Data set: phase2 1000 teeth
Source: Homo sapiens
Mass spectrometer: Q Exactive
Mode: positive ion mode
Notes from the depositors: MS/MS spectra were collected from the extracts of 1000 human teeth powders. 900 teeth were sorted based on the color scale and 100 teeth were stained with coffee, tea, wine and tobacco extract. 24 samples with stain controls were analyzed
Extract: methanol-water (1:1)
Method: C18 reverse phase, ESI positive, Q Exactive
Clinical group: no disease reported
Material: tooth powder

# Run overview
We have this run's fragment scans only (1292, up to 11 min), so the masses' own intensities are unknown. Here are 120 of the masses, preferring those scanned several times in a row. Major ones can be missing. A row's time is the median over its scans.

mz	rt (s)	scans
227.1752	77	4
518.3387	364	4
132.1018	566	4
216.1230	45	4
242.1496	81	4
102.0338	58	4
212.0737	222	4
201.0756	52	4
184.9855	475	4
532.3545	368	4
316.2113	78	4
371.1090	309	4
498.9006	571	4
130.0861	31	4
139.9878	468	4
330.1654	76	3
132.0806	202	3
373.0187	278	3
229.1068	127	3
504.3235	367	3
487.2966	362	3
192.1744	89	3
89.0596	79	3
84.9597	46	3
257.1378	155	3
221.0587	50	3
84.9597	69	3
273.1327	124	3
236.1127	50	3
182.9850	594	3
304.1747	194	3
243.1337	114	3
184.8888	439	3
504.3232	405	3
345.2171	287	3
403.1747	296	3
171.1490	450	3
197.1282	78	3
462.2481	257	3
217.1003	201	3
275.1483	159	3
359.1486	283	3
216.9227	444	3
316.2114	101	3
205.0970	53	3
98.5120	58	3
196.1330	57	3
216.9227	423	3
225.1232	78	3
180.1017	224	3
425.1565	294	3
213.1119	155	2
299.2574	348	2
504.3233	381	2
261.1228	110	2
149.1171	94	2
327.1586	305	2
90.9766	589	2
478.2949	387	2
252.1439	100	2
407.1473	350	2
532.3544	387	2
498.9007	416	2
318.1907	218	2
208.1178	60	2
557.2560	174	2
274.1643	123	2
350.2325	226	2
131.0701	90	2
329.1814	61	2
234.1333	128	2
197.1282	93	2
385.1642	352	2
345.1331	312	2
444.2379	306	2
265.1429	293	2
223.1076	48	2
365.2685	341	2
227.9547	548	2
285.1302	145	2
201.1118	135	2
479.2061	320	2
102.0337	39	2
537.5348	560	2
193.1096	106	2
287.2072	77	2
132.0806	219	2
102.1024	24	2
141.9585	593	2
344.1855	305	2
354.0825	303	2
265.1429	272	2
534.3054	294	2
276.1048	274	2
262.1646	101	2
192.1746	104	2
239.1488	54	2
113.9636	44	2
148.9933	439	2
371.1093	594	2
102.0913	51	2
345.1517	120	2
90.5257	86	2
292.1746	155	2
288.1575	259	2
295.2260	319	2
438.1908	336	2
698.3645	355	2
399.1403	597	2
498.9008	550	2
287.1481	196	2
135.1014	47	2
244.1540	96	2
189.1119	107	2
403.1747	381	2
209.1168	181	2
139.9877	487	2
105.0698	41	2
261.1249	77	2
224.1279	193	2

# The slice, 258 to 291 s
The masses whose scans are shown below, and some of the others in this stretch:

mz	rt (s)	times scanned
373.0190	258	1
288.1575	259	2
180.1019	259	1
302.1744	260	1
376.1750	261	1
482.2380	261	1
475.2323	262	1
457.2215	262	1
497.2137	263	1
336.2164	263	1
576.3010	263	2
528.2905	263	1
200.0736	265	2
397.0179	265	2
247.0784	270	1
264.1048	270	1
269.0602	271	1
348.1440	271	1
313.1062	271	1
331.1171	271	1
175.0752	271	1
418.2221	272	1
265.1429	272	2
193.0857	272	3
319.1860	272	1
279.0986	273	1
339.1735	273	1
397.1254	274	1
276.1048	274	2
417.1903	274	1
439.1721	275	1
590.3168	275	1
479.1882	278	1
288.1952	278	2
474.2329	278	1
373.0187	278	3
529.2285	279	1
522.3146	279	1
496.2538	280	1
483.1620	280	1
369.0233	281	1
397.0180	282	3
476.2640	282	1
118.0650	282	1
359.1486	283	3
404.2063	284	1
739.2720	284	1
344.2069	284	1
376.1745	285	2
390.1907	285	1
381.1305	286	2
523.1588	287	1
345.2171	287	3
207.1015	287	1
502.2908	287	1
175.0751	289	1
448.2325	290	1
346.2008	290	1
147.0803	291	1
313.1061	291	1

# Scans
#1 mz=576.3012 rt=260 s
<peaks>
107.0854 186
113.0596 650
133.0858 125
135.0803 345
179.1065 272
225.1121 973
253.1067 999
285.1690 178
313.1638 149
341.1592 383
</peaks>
Ion C27H46NO12+, likely [M+NH4]+ of C27H42O12; structure open.
Assigned peaks: m/z 107.0854 C8H11+ | m/z 113.0596 C6H9O2+ | m/z 133.0858 C6H13O3+ | m/z 135.0803 C9H11O+ | m/z 179.1065 C11H15O2+ | m/z 225.1121 C12H17O4+ | m/z 253.1067 C13H17O5+ | m/z 285.1690 C15H25O5+ | m/z 313.1638 C16H25O6+ | m/z 341.1592 C17H25O7+

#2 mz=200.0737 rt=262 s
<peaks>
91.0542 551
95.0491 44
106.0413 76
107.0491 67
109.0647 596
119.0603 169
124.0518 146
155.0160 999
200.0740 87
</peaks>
Ion formula C9H14NO2S+; adduct and structure open. Likely class: Benzene and substituted derivatives.
Assigned peaks: m/z 91.0542 C7H7+ | m/z 95.0491 C6H7O+ | m/z 107.0491 C7H7O+ | m/z 109.0647 C7H9O+ | m/z 124.0518 C7H8O2+• | m/z 155.0160 C7H7O2S+ | m/z 200.0740 C9H14NO2S+ precursor

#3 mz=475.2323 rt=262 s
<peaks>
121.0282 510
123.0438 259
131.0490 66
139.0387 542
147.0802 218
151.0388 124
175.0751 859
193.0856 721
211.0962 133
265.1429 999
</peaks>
Ion formula probably C26H35O8+.
Assigned peaks: m/z 121.0282 C7H5O2+ | m/z 123.0438 C7H7O2+ | m/z 131.0490 C9H7O+ | m/z 139.0387 C7H7O3+ | m/z 147.0802 C10H11O+ | m/z 151.0388 C8H7O3+ | m/z 175.0751 C11H11O2+ | m/z 193.0856 C11H13O3+ | m/z 211.0962 C11H15O4+ | m/z 265.1429 C15H21O4+

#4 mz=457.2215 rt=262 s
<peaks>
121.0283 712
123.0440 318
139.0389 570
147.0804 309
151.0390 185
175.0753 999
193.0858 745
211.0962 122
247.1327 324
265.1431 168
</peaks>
Ion formula probably C26H33O7+. This ion alone may not settle the call.
Assigned peaks: m/z 121.0283 C7H5O2+ | m/z 123.0440 C7H7O2+ | m/z 139.0389 C7H7O3+ | m/z 147.0804 C10H11O+ | m/z 151.0390 C8H7O3+ | m/z 175.0753 C11H11O2+ | m/z 193.0858 C11H13O3+ | m/z 211.0962 C11H15O4+ | m/z 247.1327 C15H19O3+ | m/z 265.1431 C15H21O4+

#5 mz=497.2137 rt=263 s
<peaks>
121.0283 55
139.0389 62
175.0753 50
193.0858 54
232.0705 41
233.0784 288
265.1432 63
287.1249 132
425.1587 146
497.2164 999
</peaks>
Ion C26H34NaO8+, likely [M+Na]+ of C26H34O8; structure open. Likely class: Benzene and substituted derivatives.
Assigned peaks: m/z 121.0283 C7H5O2+ | m/z 139.0389 C7H7O3+ | m/z 175.0753 C11H11O2+ | m/z 193.0858 C11H13O3+ | m/z 232.0705 C11H13NaO4+• | m/z 233.0784 C11H14NaO4+ | m/z 265.1432 C15H21O4+ | m/z 287.1249 C15H20NaO4+ | m/z 497.2164 C26H34NaO8+ precursor

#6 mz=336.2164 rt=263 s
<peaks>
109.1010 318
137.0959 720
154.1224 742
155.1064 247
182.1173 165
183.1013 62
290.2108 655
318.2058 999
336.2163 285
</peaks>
Ion formula C19H30NO4+; adduct and structure open.
Assigned peaks: m/z 109.1010 C8H13+ | m/z 137.0959 C9H13O+ | m/z 154.1224 C9H16NO+ | m/z 155.1064 C9H15O2+ | m/z 182.1173 C10H16NO2+ | m/z 183.1013 C10H15O3+ | m/z 290.2108 C18H28NO2+ | m/z 318.2058 C19H28NO3+ | m/z 336.2163 C19H30NO4+ precursor

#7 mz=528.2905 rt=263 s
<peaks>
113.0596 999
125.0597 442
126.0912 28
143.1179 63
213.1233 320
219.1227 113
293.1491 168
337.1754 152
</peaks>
Ion formula probably C25H42N3O9+. This ion alone may not settle the call.
Assigned peaks: m/z 113.0596 C6H9O2+ | m/z 125.0597 C7H9O2+ | m/z 143.1179 C7H15N2O+ | m/z 213.1233 C10H17N2O3+ | m/z 219.1227 C10H19O5+ | m/z 293.1491 C15H21N2O4+ | m/z 337.1754 C17H25N2O5+

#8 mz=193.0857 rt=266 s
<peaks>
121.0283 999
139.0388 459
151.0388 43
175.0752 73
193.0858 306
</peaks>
Ion formula C11H13O3+; adduct and structure open.
Assigned peaks: m/z 121.0283 C7H5O2+ | m/z 139.0388 C7H7O3+ | m/z 151.0388 C8H7O3+ | m/z 175.0752 C11H11O2+ | m/z 193.0858 C11H13O3+ precursor

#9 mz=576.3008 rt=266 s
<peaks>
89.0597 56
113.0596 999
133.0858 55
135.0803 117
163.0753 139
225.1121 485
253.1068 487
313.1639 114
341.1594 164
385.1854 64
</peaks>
Ion C27H46NO12+, likely [M+NH4]+ of C27H42O12; structure open. Likely class: Carboxylic acids and derivatives.
Assigned peaks: m/z 89.0597 C4H9O2+ | m/z 113.0596 C6H9O2+ | m/z 133.0858 C6H13O3+ | m/z 135.0803 C9H11O+ | m/z 163.0753 C10H11O2+ | m/z 225.1121 C12H17O4+ | m/z 253.1068 C13H17O5+ | m/z 313.1639 C16H25O6+ | m/z 341.1594 C17H25O7+ | m/z 385.1854 C19H29O8+

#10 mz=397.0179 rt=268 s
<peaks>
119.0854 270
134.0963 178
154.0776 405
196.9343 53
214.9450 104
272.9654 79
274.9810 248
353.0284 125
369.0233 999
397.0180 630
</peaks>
Precursor loses CO to 369.0233, CO2 to 353.0284. Low-mass fragments fit 134.0963 C9H12N+, 119.0854 C9H11+. Tentative formulas, best first: C19H14BrN2O3+ 0.41. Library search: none.

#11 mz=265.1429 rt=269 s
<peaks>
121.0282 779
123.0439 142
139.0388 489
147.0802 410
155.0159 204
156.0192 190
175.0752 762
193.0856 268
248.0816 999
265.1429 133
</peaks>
Ion formula C15H21O4+; adduct and structure open.
Assigned peaks: m/z 121.0282 C7H5O2+ | m/z 123.0439 C7H7O2+ | m/z 139.0388 C7H7O3+ | m/z 147.0802 C10H11O+ | m/z 175.0752 C11H11O2+ | m/z 193.0856 C11H13O3+ | m/z 265.1429 C15H21O4+ precursor

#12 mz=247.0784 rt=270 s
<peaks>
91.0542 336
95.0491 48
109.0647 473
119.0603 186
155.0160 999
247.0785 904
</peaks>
Tentatively 1-methyl-4-(4-methylphenyl)sulfonylbenzene, Cc1ccc(S(=O)(=O)c2ccc(C)cc2)cc1 (C14H14O2S, [M+H]+).
Structure candidates for C14H14O2S [M+H]+, most likely first: 1-methyl-4-(4-methylphenyl)sulfonylbenzene, Cc1ccc(S(=O)(=O)c2ccc(C)cc2)cc1 (63%) | 1-methyl-2-(2-methylphenyl)sulfonylbenzene, Cc1ccccc1S(=O)(=O)c1ccccc1C (4%) | 1-methyl-3-(3-methylphenyl)sulfonylbenzene, Cc1cccc(S(=O)(=O)c2cccc(C)c2)c1 (3%) | something else (30%)
Assigned peaks: m/z 91.0542 C7H7+ | m/z 95.0491 C6H7O+ | m/z 109.0647 C7H9O+ | m/z 155.0160 C7H7O2S+ | m/z 247.0785 C14H15O2S+ precursor

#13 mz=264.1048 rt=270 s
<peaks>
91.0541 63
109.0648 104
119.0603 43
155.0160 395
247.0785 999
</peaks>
Elutes with scan 12, and together they fit one molecule, C14H14O2S, as [M+H]+ there and [M+NH4]+ here. The ion is then C14H18NO2S+.
Assigned peaks: m/z 91.0541 C7H7+ | m/z 109.0648 C7H9O+ | m/z 155.0160 C7H7O2S+ | m/z 247.0785 C14H15O2S+

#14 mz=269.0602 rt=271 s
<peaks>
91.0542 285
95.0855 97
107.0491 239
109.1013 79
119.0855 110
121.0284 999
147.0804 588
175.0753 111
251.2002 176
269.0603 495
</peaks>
Elutes with scan 12, and together they fit one molecule, C14H14O2S, as [M+H]+ there and [M+Na]+ here. That would make the ion C14H14NaO2S+.
Assigned peaks: m/z 91.0542 C7H7+ | m/z 95.0855 C7H11+ | m/z 107.0491 C7H7O+ | m/z 119.0855 C9H11+ | m/z 121.0284 C7H5O2+ | m/z 147.0804 C10H11O+ | m/z 175.0753 C11H11O2+ | m/z 269.0603 C14H14NaO2S+ precursor

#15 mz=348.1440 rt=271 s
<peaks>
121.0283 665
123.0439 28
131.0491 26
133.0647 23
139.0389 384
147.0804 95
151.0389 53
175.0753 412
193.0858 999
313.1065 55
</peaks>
Ion formula C18H22NO6+; adduct and structure open.
Assigned peaks: m/z 121.0283 C7H5O2+ | m/z 139.0389 C7H7O3+ | m/z 147.0804 C10H11O+ | m/z 151.0389 C8H7O3+ | m/z 175.0753 C11H11O2+ | m/z 193.0858 C11H13O3+ | m/z 313.1065 C18H17O5+

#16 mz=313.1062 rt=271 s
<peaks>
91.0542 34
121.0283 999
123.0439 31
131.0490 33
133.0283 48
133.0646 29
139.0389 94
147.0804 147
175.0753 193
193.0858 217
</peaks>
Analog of 7,8,2'-Trihydroxyflavone (O=c1cc(-c2ccccc2O)oc2c(O)c(O)ccc12); mass difference +42.0470, +C3H6. Likely C18H16O5, observed as [M+H]+. The scaffold is a hypothesis.
Assigned peaks: m/z 91.0542 C7H7+ | m/z 121.0283 C7H5O2+ | m/z 123.0439 C7H7O2+ | m/z 133.0283 C8H5O2+ | m/z 147.0804 C10H11O+ | m/z 175.0753 C11H11O2+ | m/z 193.0858 C11H13O3+

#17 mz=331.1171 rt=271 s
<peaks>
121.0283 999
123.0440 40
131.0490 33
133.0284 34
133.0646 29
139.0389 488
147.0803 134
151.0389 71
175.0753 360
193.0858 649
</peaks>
Ion C18H19O6+, likely [M+H]+ of C18H18O6; structure open.
Structure candidates for C18H18O6 [M+H]+, most likely first: 3-(2-hydroxybenzoyl)oxybutyl 2-hydroxybenzoate, CC(CCOC(=O)c1ccccc1O)OC(=O)c1ccccc1O (5%) | 2-[1-(2-carboxyphenoxy)butoxy]benzoic acid, CCCC(Oc1ccccc1C(=O)O)Oc1ccccc1C(=O)O (5%) | something else (90%)
Assigned peaks: m/z 121.0283 C7H5O2+ | m/z 123.0440 C7H7O2+ | m/z 139.0389 C7H7O3+ | m/z 147.0803 C10H11O+ | m/z 151.0389 C8H7O3+ | m/z 175.0753 C11H11O2+ | m/z 193.0858 C11H13O3+

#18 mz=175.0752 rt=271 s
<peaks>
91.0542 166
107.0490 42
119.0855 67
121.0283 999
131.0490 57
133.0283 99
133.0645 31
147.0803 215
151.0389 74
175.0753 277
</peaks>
Ion formula C11H11O2+; adduct and structure open.
Assigned peaks: m/z 91.0542 C7H7+ | m/z 107.0490 C7H7O+ | m/z 119.0855 C9H11+ | m/z 121.0283 C7H5O2+ | m/z 131.0490 C9H7O+ | m/z 133.0283 C8H5O2+ | m/z 147.0803 C10H11O+ | m/z 175.0753 C11H11O2+ precursor

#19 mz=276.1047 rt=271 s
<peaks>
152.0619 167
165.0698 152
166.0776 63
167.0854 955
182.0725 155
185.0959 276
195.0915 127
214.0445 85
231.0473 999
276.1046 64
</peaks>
Ion formula C15H18NO2S+; adduct and structure open. Likely class: Benzene and substituted derivatives.
Assigned peaks: m/z 152.0619 C12H8+• | m/z 165.0698 C13H9+ | m/z 167.0854 C13H11+ | m/z 182.0725 C13H10O+• | m/z 185.0959 C13H13O+ | m/z 231.0473 C13H11O2S+ | m/z 276.1046 C15H18NO2S+ precursor

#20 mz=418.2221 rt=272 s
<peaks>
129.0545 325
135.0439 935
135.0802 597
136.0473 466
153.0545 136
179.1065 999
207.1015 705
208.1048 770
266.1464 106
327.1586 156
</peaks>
Ion formula probably C23H32NO6+.
Assigned peaks: m/z 129.0545 C6H9O3+ | m/z 135.0439 C8H7O2+ | m/z 135.0802 C9H11O+ | m/z 153.0545 C8H9O3+ | m/z 179.1065 C11H15O2+ | m/z 207.1015 C12H15O3+ | m/z 327.1586 C20H23O4+

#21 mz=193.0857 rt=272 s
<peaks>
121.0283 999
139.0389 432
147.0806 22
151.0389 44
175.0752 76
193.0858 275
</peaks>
Ion formula C11H13O3+; adduct and structure open.
Assigned peaks: m/z 121.0283 C7H5O2+ | m/z 139.0389 C7H7O3+ | m/z 151.0389 C8H7O3+ | m/z 175.0752 C11H11O2+ | m/z 193.0858 C11H13O3+ precursor

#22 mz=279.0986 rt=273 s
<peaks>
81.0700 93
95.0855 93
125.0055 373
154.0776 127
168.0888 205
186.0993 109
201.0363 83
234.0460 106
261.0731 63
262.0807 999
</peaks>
Low-mass fragments fit 95.0855 C7H11+, 81.0700 C6H9+. No formula scored well. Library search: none.

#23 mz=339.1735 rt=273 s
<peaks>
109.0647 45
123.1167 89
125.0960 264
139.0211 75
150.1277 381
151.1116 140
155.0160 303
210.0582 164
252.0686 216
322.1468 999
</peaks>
Ion formula probably C17H27N2O3S+.
Assigned peaks: m/z 109.0647 C7H9O+ | m/z 123.1167 C9H15+ | m/z 125.0960 C8H13O+ | m/z 139.0211 C7H7OS+ | m/z 150.1277 C10H16N+ | m/z 151.1116 C10H15O+ | m/z 155.0160 C7H7O2S+ | m/z 210.0582 C10H12NO2S+ | m/z 252.0686 C12H14NO3S+ | m/z 322.1468 C17H24NO3S+

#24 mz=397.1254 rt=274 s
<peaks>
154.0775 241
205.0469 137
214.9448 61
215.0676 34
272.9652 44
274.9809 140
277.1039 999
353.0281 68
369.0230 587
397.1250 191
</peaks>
Ion formula probably C20H22NaO7+.
Structure candidates for C20H22O7 [M+Na]+, most likely first: CC(COCC(C)OC(=O)c1ccccc1O)OC(=O)c1ccccc1O (13%) | 2-[2-(2-hydroxybenzoyl)oxypropoxy]propyl 2-hydroxybenzoate, CC(COC(=O)c1ccccc1O)OCC(C)OC(=O)c1ccccc1O (7%) | something else (80%)
Assigned peaks: m/z 154.0775 C12H10+• | m/z 205.0469 C9H10NaO4+ | m/z 277.1039 C13H18NaO5+ | m/z 397.1250 C20H22NaO7+ precursor

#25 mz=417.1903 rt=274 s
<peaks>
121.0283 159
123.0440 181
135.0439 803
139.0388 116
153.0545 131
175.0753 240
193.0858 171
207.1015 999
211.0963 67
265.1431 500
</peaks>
Ion C23H29O7+, likely [M+H]+ of C23H28O7; structure open.
Assigned peaks: m/z 121.0283 C7H5O2+ | m/z 123.0440 C7H7O2+ | m/z 135.0439 C8H7O2+ | m/z 139.0388 C7H7O3+ | m/z 153.0545 C8H9O3+ | m/z 175.0753 C11H11O2+ | m/z 193.0858 C11H13O3+ | m/z 207.1015 C12H15O3+ | m/z 211.0963 C11H15O4+ | m/z 265.1431 C15H21O4+

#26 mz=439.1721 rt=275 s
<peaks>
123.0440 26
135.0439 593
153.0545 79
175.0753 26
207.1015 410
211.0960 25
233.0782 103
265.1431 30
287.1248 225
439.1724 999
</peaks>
Appears at about the same time as scan 25, and the two masses fit one molecule, C23H28O7, as [M+H]+ there and [M+Na]+ here. The ion is then C23H28NaO7+.
Assigned peaks: m/z 123.0440 C7H7O2+ | m/z 135.0439 C8H7O2+ | m/z 153.0545 C8H9O3+ | m/z 175.0753 C11H11O2+ | m/z 207.1015 C12H15O3+ | m/z 211.0960 C11H15O4+ | m/z 233.0782 C11H14NaO4+ | m/z 265.1431 C15H21O4+ | m/z 287.1248 C15H20NaO4+ | m/z 439.1724 C23H28NaO7+ precursor

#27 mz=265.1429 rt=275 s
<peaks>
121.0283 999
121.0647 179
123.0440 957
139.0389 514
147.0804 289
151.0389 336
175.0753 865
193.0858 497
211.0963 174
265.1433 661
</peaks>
Ion formula C15H21O4+; adduct and structure open.
Assigned peaks: m/z 121.0283 C7H5O2+ | m/z 121.0647 C8H9O+ | m/z 123.0440 C7H7O2+ | m/z 139.0389 C7H7O3+ | m/z 147.0804 C10H11O+ | m/z 151.0389 C8H7O3+ | m/z 175.0753 C11H11O2+ | m/z 193.0858 C11H13O3+ | m/z 211.0963 C11H15O4+ | m/z 265.1433 C15H21O4+ precursor

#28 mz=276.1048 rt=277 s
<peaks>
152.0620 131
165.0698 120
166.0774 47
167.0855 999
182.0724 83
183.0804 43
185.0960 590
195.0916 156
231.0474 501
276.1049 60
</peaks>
Ion formula C15H18NO2S+; adduct and structure open.
Assigned peaks: m/z 152.0620 C12H8+• | m/z 165.0698 C13H9+ | m/z 167.0855 C13H11+ | m/z 183.0804 C13H11O+ | m/z 185.0960 C13H13O+ | m/z 231.0474 C13H11O2S+ | m/z 276.1049 C15H18NO2S+ precursor

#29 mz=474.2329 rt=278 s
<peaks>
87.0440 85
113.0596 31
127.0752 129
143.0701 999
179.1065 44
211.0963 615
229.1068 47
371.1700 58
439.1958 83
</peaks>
Ion C22H36NO10+, likely [M+NH4]+ of C22H32O10; structure open. Likely class: Carboxylic acids and derivatives.
Structure candidates for C22H32O10 [M+NH4]+, most likely first: C=C(C)C(=O)OCC(O)COC(=O)C1CCCCC1C(=O)OCC(O)COC(=O)C(=C)C (17%) | C=C(C)C(=O)OCC(O)COC(=O)C1CCC(C(=O)OCC(O)COC(=O)C(=C)C)CC1 (12%) | C=C(C)C(=O)OCC(O)COC(=O)C(=C)CC(C)(C)C(=O)OCC(O)COC(=O)C(=C)C (9%) | something else (62%)
Assigned peaks: m/z 87.0440 C4H7O2+ | m/z 127.0752 C7H11O2+ | m/z 143.0701 C7H11O3+ | m/z 179.1065 C11H15O2+ | m/z 211.0963 C11H15O4+ | m/z 229.1068 C11H17O5+ | m/z 371.1700 C18H27O8+ | m/z 439.1958 C22H31O9+

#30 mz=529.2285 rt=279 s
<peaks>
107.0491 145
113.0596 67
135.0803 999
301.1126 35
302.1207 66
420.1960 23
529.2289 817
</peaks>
Low-mass fragments fit 135.0803 C9H11O+, 113.0596 C6H9O2+, 107.0491 C7H7O+. No formula scored well. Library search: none.

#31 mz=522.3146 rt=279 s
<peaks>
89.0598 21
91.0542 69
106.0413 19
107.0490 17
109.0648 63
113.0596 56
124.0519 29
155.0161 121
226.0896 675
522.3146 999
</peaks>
Low-mass fragments fit 113.0596 C6H9O2+, 109.0648 C7H9O+, 91.0542 C7H7+. No formula scored well. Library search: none.

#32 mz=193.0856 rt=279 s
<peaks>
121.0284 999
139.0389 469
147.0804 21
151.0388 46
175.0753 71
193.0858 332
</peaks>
Ion formula C11H13O3+; adduct and structure open.
Assigned peaks: m/z 121.0284 C7H5O2+ | m/z 139.0389 C7H7O3+ | m/z 151.0388 C8H7O3+ | m/z 175.0753 C11H11O2+ | m/z 193.0858 C11H13O3+ precursor

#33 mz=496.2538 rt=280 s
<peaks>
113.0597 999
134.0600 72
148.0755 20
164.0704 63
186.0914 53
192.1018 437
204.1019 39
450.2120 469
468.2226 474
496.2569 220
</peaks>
Ion formula probably C25H38NO9+.
Assigned peaks: m/z 113.0597 C6H9O2+ | m/z 134.0600 C8H8NO+ | m/z 164.0704 C9H10NO2+ | m/z 186.0914 C12H12NO+ | m/z 192.1018 C11H14NO2+ | m/z 450.2120 C23H32NO8+ | m/z 468.2226 C23H34NO9+ | m/z 496.2569 C25H38NO9+ precursor

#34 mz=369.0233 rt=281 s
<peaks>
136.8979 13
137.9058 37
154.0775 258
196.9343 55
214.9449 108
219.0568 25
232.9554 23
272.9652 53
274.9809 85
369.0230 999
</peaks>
Likely inorganic or metal-containing ion.

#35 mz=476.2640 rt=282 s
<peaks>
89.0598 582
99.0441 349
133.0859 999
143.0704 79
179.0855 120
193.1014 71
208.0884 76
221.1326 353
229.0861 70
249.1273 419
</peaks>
Ion formula probably C26H38NO7+. This scan alone may not settle the call.
Structure candidates for C26H34O7 [M+NH4]+, most likely first: CC=CC(=O)OCC(O)COc1ccc(C(C)(C)c2ccc(OCC(O)COC)cc2)cc1 (7%) | C=C(C)C(=O)OCC(O)COc1ccc(C(C)(C)c2ccc(OCC(O)COC)cc2)cc1 (in silico) (5%) | something else (88%)
Assigned peaks: m/z 99.0441 C5H7O2+ | m/z 143.0704 C7H11O3+ | m/z 179.0855 C14H11+ | m/z 193.1014 C15H13+ | m/z 221.1326 C17H17+ | m/z 229.0861 C14H13O3+ | m/z 249.1273 C18H17O+

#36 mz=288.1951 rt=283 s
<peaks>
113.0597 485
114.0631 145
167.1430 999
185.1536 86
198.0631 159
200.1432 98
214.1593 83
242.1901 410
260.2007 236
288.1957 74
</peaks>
Ion formula C18H26NO2+; adduct and structure open.
Assigned peaks: m/z 113.0597 C6H9O2+ | m/z 167.1430 C11H19O+ | m/z 185.1536 C11H21O2+ | m/z 200.1432 C14H18N+ | m/z 214.1593 C15H20N+ | m/z 242.1901 C17H24N+ | m/z 260.2007 C17H26NO+ | m/z 288.1957 C18H26NO2+ precursor

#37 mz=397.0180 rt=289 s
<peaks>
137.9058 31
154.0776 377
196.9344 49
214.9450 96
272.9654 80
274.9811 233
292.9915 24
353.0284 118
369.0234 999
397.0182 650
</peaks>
Precursor loses CO to 369.0234, CO2 to 353.0284. Tentative formulas, best first: C19H14BrN2O3+ 0.26. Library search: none.

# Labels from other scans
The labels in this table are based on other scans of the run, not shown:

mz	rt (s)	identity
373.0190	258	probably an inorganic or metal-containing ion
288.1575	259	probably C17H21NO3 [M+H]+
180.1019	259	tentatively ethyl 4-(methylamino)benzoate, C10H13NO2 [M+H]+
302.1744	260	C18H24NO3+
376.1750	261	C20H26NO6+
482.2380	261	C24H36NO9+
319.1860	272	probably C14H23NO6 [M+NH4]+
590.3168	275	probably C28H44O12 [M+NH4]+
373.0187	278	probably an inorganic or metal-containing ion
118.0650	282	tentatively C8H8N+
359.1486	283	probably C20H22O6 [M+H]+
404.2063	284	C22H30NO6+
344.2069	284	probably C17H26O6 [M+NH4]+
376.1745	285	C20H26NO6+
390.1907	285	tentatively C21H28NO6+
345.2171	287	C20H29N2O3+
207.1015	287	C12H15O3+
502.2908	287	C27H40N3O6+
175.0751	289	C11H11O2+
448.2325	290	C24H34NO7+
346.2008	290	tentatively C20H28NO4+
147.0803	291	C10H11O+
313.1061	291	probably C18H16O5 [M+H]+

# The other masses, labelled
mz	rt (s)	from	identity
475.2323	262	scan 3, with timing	probably [M+H]+ of the molecule that gives 497.2137 (C26H34O8)
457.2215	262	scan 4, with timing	probably [M+H-H2O]+ of the molecule that gives 497.2137 (C26H34O8)
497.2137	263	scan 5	probably C26H34O8 [M+Na]+
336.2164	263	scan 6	C19H30NO4+
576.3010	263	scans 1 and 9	probably C27H42O12 [M+NH4]+
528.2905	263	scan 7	tentatively C25H42N3O9+
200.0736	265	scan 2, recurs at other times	C9H14NO2S+ (perhaps background, or a peak's tail)
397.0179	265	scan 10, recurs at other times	unassigned (perhaps background, or a peak's tail)
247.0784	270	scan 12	tentatively 1-methyl-4-(4-methylphenyl)sulfonylbenzene, C14H14O2S [M+H]+, usually a lab contaminant
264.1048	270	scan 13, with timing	probably [M+NH4]+ of the molecule that gives 247.0784 (tentatively 1-methyl-4-(4-methylphenyl)sulfonylbenzene), usually a lab contaminant
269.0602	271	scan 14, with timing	probably [M+Na]+ of the molecule that gives 247.0784 (tentatively 1-methyl-4-(4-methylphenyl)sulfonylbenzene), usually a lab contaminant
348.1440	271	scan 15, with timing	probably [M+NH4]+ of the molecule that gives 331.1171 (C18H18O6)
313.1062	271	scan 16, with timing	probably [M+H-H2O]+ of the molecule that gives 331.1171 (C18H18O6)
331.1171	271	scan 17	probably C18H18O6 [M+H]+
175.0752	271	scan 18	C11H11O2+
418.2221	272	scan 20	tentatively C23H32NO6+
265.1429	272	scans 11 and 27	C15H21O4+
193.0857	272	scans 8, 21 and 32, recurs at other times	C11H13O3+ (perhaps background, or a peak's tail)
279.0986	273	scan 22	unassigned
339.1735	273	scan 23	tentatively C17H27N2O3S+
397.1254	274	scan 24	tentatively C20H22NaO7+
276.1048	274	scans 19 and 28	C15H18NO2S+
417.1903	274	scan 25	probably C23H28O7 [M+H]+
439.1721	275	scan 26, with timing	probably [M+Na]+ of the molecule that gives 417.1903 (C23H28O7)
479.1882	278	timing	probably [M+Na]+ of the molecule that gives 474.2329 (C22H32O10)
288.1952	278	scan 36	C18H26NO2+
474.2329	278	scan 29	probably C22H32O10 [M+NH4]+
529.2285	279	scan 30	unassigned
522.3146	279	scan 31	unassigned
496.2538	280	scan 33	tentatively C25H38NO9+
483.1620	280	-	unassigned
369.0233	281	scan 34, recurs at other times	probably an inorganic or metal-containing ion (perhaps background, or a peak's tail)
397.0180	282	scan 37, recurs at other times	unassigned (perhaps background, or a peak's tail)
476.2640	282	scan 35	tentatively C26H38NO7+
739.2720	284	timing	probably [2M+Na]+ of the molecule that gives 359.1486 (C20H22O6)
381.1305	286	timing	probably [M+Na]+ of the molecule that gives 359.1486 (C20H22O6)
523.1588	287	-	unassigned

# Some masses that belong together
- At 263 s, 3 masses probably come from one molecule, C26H34O8: 497.2137 [M+Na]+, 475.2323 [M+H]+ and 457.2215 [M+H-H2O]+.
- At 270 s, 3 masses probably come from one molecule, tentatively 1-methyl-4-(4-methylphenyl)sulfonylbenzene (C14H14O2S), usually a lab contaminant: 247.0784 [M+H]+, 269.0602 [M+Na]+ and 264.1048 [M+NH4]+.
- At 271 s, 3 masses probably come from one molecule, C18H18O6: 331.1171 [M+H]+, 348.1440 [M+NH4]+ and 313.1062 [M+H-H2O]+.
- At 274 s, 2 masses probably come from one molecule, C23H28O7: 417.1903 [M+H]+ and 439.1721 [M+Na]+.
- At 278 s, 2 masses probably come from one molecule, C22H32O10: 474.2329 [M+NH4]+ and 479.1882 [M+Na]+.
- At 283 s, 3 masses probably come from one molecule, C20H22O6: 359.1486 [M+H]+, 381.1305 [M+Na]+ and 739.2720 [2M+Na]+.